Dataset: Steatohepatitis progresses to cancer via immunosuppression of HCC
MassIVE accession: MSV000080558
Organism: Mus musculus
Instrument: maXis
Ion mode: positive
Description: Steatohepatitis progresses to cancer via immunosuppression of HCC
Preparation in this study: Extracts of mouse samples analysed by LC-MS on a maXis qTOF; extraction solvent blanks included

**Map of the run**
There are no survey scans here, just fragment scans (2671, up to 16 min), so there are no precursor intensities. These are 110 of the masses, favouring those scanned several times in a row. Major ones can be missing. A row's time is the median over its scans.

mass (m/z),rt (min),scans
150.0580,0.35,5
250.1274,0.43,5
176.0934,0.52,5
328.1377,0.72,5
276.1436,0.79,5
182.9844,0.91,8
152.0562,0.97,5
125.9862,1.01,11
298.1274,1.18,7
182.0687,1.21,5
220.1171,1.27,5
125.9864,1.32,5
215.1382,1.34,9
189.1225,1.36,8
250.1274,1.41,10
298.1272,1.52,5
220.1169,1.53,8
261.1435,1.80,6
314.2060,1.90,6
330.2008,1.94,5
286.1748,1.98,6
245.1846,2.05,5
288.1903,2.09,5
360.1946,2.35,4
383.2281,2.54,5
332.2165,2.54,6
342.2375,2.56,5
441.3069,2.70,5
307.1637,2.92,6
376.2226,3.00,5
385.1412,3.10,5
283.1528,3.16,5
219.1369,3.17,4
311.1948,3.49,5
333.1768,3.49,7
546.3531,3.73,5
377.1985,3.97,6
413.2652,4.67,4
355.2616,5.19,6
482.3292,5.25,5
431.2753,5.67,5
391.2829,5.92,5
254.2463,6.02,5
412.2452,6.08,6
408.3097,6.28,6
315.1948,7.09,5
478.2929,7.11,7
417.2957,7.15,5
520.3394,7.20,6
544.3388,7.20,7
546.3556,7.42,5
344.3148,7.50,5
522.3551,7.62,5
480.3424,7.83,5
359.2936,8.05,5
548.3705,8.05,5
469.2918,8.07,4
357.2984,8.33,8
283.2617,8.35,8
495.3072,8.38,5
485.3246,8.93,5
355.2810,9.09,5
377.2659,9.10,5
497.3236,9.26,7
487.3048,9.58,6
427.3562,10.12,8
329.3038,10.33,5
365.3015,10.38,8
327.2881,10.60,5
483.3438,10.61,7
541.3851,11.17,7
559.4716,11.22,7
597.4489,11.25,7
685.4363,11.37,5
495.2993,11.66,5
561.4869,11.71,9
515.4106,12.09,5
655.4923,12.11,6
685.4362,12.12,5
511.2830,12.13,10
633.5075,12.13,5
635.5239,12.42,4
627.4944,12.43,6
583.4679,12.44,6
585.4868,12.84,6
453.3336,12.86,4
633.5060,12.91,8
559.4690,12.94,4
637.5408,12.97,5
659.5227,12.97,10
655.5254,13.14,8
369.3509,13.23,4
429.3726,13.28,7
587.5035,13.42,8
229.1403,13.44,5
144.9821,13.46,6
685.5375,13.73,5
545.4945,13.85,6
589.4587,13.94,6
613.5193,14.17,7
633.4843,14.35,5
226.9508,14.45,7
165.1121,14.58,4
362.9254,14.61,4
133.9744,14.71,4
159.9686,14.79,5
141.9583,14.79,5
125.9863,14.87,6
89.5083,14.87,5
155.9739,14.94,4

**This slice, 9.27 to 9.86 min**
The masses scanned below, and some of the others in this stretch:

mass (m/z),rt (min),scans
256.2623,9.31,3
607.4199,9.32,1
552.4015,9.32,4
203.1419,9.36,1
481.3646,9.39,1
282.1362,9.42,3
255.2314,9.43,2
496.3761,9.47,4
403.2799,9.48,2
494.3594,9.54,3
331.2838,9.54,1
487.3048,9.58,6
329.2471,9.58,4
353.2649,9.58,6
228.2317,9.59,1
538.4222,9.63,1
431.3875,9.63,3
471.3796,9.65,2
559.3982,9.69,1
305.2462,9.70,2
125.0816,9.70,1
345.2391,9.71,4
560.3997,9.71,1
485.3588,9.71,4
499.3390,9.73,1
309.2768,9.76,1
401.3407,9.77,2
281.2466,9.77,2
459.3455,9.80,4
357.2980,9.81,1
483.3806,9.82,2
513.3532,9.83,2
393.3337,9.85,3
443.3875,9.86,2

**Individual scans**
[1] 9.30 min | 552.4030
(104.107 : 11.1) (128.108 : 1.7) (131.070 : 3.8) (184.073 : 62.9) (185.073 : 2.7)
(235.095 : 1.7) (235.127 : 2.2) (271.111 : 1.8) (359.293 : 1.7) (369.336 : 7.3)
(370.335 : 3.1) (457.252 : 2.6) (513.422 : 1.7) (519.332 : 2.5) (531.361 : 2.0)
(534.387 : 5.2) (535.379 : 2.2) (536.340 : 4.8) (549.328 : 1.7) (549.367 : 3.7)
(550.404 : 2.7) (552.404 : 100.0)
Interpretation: Lipid: LPC 20:0 (C28H58NO7P, [M+H]+).
Assigned peaks:
  m/z 104.107 C5H14NO+
  m/z 131.070 C6H11O3+
  m/z 369.336 C23H45O3+ (C5H14NO4P lost)
  m/z 534.387 C28H57NO6P+ (H2O lost)
  m/z 552.404 C28H59NO7P+ (precursor)

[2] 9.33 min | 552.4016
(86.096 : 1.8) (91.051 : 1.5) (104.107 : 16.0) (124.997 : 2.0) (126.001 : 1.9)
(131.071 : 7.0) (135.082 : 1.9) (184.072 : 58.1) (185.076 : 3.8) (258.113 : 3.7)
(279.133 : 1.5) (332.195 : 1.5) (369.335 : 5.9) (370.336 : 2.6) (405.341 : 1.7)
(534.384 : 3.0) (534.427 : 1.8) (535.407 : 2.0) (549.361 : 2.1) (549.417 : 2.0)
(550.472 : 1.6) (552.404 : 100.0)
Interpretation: Level 3: LPC 20:0 | C28H58NO7P | [M+H]+. The spectrum gives chain length, not branching or attachment site.
Assigned peaks:
  m/z 104.107 C5H14NO+
  m/z 131.071 C6H11O3+
  m/z 184.072 C5H15NO4P+
  m/z 369.335 C23H45O3+ (C5H14NO4P lost)
  m/z 552.404 C28H59NO7P+ (precursor)

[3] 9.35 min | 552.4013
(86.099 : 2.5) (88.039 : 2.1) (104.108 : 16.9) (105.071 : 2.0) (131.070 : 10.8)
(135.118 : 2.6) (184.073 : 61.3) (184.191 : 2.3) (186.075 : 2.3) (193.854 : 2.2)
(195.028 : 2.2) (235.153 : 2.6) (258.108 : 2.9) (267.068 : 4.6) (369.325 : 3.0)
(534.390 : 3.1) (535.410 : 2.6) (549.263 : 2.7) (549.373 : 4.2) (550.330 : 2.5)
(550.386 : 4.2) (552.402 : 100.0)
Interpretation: [M+H]+ of LPC 20:0, C28H58NO7P (rule-based lipid annotation).
Assigned peaks:
  m/z 104.108 C5H14NO+
  m/z 131.070 C6H11O3+
  m/z 135.118 C10H15+
  m/z 184.073 C5H15NO4P+
  m/z 258.108 C8H21NO6P+
  m/z 534.390 C28H57NO6P+ (H2O lost)
  m/z 552.402 C28H59NO7P+ (precursor)

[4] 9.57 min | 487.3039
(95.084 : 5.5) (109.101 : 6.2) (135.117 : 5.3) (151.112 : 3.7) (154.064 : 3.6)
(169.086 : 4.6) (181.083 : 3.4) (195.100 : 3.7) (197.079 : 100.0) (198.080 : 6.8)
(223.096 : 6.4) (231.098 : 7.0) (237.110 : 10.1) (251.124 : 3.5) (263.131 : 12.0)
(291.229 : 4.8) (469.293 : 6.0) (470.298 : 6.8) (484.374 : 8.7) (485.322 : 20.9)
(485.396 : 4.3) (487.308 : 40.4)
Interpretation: The ion is C29H43O6+. Confidence 0.94.
Assigned peaks:
  m/z 95.084 C7H11+
  m/z 109.101 C8H13+
  m/z 135.117 C10H15+
  m/z 169.086 C9H13O3+
  m/z 197.079 C10H13O4+
  m/z 223.096 C12H15O4+
  m/z 237.110 C13H17O4+
  m/z 291.229 C19H31O2+ (C10H12O4 lost)
  m/z 469.293 C29H41O5+ (H2O lost)
  m/z 487.308 C29H43O6+ (precursor)

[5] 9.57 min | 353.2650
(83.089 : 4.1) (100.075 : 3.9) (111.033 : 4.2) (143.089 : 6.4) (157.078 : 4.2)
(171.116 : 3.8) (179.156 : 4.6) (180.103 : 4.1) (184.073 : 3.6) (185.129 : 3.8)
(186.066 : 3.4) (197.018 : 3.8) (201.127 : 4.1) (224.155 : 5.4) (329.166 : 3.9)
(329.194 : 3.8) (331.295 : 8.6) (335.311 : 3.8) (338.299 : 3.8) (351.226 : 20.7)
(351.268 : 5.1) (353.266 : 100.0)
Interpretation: Ion formula probably C21H37O4+. This scan alone may not settle the call.

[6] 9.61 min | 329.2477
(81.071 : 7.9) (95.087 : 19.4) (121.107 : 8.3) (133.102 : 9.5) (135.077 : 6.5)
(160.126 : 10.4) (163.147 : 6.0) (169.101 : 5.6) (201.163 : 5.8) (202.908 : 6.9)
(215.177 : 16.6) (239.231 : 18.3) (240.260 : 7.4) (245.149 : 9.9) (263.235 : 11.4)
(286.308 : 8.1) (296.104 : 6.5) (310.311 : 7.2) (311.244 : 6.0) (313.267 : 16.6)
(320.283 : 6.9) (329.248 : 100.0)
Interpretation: The ion is C22H33O2+. This scan alone may not settle the call.

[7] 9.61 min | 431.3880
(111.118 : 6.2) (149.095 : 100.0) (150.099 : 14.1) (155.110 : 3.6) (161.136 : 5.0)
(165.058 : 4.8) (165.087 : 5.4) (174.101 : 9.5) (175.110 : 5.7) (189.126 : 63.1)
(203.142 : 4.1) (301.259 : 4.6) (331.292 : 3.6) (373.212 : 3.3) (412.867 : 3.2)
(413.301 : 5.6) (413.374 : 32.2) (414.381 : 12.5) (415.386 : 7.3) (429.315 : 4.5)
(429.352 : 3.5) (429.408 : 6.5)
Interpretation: Ion formula probably C29H51O2+. Confidence 0.83.
Assigned peaks:
  m/z 111.118 C8H15+
  m/z 149.095 C10H13O+
  m/z 175.110 C12H15O+
  m/z 189.126 C13H17O+
  m/z 203.142 C14H19O+
  m/z 413.374 C29H49O+ (H2O lost)

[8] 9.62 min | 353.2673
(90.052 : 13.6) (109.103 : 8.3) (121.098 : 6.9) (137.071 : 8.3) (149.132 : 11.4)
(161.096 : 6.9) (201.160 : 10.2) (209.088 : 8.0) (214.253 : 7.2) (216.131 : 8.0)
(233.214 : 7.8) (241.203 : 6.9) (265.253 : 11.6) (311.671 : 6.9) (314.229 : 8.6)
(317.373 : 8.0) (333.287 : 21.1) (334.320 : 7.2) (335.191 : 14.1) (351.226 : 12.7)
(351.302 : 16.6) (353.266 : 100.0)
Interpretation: Ion formula probably C21H37O4+. This scan alone may not settle the call.

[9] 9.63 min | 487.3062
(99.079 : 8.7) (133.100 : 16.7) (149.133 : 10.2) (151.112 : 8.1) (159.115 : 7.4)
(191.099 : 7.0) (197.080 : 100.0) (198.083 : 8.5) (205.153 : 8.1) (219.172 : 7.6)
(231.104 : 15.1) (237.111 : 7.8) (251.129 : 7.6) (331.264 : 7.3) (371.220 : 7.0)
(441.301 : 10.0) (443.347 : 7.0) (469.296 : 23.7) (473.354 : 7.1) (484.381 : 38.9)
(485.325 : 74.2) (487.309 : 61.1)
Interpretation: Ion formula probably C29H43O6+. Confidence 0.61.
Assigned peaks:
  m/z 99.079 C6H11O+
  m/z 133.100 C10H13+
  m/z 149.133 C11H17+
  m/z 151.112 C10H15O+
  m/z 159.115 C12H15+
  m/z 197.080 C10H13O4+
  m/z 219.172 C15H23O+
  m/z 237.111 C13H17O4+
  m/z 251.129 C14H19O4+
  m/z 331.264 C22H35O2+ (C7H8O4 lost)
  m/z 371.220 C23H31O4+ (C6H12O2 lost)
  m/z 441.301 C28H41O4+ (CH2O2 lost)
  m/z 469.296 C29H41O5+ (H2O lost)
  m/z 487.309 C29H43O6+ (precursor)

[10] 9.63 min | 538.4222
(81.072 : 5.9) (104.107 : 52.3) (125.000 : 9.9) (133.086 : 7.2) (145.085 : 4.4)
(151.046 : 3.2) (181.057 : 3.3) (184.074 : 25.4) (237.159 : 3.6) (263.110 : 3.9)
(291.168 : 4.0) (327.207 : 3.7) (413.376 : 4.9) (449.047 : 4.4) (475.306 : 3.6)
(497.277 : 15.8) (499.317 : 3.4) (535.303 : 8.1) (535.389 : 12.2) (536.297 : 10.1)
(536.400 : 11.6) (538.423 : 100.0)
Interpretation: Tentatively the lipid LPC O-20:0 (C28H60NO6P, [M+H]+). Confidence 0.58.
Assigned peaks:
  m/z 104.107 C5H14NO+
  m/z 125.000 C2H6O4P+
  m/z 145.085 C7H13O3+
  m/z 237.159 C11H26O3P+
  m/z 291.168 C14H28O4P+
  m/z 538.423 C28H61NO6P+ (precursor)

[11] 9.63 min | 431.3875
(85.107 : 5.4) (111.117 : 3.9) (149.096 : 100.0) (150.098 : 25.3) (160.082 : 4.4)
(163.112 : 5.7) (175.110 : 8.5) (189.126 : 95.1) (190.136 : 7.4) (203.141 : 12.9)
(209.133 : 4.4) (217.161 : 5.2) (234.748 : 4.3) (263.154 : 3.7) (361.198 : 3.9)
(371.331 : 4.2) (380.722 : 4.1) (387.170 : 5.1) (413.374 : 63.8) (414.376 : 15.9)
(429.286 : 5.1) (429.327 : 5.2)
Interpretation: Ion formula probably C29H51O2+. Confidence 0.68.
Assigned peaks:
  m/z 149.096 C10H13O+
  m/z 163.112 C11H15O+
  m/z 175.110 C12H15O+
  m/z 189.126 C13H17O+
  m/z 203.141 C14H19O+
  m/z 371.331 C26H43O+ (C3H8O lost)
  m/z 413.374 C29H49O+ (H2O lost)

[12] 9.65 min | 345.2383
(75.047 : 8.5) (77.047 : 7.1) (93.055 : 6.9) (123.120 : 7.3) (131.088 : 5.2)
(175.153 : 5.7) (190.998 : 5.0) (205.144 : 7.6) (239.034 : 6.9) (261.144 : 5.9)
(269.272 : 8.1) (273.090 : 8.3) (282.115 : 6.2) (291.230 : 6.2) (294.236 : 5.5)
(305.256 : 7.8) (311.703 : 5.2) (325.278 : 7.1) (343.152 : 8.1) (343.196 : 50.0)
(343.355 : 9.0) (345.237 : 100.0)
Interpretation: The ion is C20H34NaO3+. Another ion of the same compound would help confirm this.

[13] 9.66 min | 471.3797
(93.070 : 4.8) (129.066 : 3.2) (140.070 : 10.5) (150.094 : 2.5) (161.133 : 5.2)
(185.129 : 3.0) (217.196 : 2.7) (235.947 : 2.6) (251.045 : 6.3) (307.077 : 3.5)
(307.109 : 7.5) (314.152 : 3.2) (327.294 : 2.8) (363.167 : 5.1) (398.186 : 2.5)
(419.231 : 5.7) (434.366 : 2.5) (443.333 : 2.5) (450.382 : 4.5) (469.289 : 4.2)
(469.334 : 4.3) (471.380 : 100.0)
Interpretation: Low-mass fragments fit 161.133 C12H17+, 93.070 C7H9+.

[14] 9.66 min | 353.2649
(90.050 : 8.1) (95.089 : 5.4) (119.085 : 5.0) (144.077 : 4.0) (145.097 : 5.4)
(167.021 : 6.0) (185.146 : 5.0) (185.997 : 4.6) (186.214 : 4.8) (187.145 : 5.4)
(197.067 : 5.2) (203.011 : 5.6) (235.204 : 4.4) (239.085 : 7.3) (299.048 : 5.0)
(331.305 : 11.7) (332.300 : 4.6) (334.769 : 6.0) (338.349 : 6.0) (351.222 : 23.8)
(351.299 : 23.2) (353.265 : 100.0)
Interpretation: The ion is C19H38NaO4+. Another ion of the same compound would help confirm this.

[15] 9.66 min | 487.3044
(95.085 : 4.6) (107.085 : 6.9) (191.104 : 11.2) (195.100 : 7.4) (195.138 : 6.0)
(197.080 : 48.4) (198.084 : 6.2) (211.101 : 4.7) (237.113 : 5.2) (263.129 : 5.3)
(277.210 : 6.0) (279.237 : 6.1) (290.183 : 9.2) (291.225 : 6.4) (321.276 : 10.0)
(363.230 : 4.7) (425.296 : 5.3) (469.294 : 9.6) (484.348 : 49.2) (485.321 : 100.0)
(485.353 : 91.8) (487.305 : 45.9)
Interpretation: Ion formula probably C29H43O6+. This scan alone may not settle the call. Much of the strong signal is not assigned to this ion.

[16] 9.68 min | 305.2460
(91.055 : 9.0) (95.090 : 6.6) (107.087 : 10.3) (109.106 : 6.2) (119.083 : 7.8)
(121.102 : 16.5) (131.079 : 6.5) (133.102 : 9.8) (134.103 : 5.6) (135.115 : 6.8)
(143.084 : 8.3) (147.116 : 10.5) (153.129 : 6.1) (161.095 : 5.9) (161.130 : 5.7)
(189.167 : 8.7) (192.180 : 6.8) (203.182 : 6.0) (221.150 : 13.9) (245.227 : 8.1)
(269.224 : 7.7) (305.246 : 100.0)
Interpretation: The ion is C20H33O2+.

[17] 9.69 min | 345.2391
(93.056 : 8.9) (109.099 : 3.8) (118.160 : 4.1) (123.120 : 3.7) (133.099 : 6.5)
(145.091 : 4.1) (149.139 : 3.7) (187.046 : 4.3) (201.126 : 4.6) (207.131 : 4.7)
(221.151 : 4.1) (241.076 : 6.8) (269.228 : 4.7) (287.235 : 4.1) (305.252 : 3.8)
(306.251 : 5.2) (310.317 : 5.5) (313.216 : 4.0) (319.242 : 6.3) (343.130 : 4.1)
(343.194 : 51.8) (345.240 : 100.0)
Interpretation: Ion formula probably C20H34NaO3+. Another ion of the same compound would help confirm this.

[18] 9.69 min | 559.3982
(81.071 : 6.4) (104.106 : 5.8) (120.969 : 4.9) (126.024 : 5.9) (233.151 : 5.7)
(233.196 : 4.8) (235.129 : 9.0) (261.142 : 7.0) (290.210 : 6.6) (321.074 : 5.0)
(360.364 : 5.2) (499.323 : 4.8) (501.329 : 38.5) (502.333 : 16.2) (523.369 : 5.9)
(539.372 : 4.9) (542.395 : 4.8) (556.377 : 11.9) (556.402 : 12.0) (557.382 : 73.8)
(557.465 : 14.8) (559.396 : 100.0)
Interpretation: Low-mass fragments fit 104.106 C5H14NO+, 81.071 C6H9+.

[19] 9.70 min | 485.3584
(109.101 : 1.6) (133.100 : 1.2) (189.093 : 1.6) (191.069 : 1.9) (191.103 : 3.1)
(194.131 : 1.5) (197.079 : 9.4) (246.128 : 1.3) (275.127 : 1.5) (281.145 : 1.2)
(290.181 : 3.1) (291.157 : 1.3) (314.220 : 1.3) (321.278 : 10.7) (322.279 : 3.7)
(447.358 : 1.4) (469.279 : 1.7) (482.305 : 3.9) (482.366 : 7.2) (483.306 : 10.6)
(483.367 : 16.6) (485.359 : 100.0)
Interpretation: Low-mass fragments fit 109.101 C8H13+.

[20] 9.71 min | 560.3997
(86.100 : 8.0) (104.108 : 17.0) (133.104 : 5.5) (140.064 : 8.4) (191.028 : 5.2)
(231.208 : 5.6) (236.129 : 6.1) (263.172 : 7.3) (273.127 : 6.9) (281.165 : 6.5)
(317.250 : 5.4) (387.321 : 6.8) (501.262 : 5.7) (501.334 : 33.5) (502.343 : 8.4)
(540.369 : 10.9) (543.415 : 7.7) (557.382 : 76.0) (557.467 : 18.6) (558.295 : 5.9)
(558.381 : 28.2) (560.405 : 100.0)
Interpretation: Ion formula probably C28H60NNaO6P+. This scan alone may not settle the call.

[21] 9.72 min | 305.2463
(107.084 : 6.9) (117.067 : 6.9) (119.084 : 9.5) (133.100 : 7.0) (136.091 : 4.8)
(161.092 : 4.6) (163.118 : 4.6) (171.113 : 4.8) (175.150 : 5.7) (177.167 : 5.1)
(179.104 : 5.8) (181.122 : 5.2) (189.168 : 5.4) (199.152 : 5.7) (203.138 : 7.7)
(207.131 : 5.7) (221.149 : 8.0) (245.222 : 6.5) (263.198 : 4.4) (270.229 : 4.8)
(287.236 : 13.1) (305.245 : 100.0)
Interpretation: The ion is C20H33O2+.

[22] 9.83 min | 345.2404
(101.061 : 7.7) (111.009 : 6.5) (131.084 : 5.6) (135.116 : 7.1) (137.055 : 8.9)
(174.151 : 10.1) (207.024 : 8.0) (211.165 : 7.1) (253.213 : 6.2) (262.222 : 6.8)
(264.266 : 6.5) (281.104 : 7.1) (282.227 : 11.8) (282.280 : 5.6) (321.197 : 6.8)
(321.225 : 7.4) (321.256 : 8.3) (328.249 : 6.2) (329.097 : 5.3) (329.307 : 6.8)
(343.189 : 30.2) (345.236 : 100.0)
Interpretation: The ion is C20H34NaO3+. Another ion of the same compound would help confirm this.

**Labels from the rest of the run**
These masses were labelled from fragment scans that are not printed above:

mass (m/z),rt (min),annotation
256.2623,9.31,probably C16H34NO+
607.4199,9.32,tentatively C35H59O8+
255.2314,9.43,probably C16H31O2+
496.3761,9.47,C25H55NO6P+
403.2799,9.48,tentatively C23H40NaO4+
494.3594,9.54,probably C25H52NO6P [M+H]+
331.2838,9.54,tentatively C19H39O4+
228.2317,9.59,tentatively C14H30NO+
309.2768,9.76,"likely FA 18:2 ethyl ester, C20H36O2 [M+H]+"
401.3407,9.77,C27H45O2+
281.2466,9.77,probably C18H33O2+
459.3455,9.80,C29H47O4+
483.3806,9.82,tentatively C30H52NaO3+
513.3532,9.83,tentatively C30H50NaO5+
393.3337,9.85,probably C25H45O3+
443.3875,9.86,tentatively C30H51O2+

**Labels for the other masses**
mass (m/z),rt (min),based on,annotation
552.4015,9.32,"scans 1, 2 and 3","LPC 20:0, C28H58NO7P [M+H]+"
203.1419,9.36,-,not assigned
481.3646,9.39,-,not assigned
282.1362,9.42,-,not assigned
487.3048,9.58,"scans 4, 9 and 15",C29H43O6+
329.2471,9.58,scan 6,probably C22H33O2+
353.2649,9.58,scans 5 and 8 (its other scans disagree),tentatively C21H37O4+
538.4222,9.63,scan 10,"tentatively LPC O-20:0, C28H60NO6P [M+H]+"
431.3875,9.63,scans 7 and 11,tentatively C29H51O2+
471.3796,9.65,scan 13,not assigned
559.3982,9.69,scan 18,not assigned
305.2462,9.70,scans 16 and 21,probably C20H33O2+
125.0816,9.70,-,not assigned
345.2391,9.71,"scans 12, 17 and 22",probably C20H34NaO3+
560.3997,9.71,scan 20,tentatively C28H60NNaO6P+
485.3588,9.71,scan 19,not assigned
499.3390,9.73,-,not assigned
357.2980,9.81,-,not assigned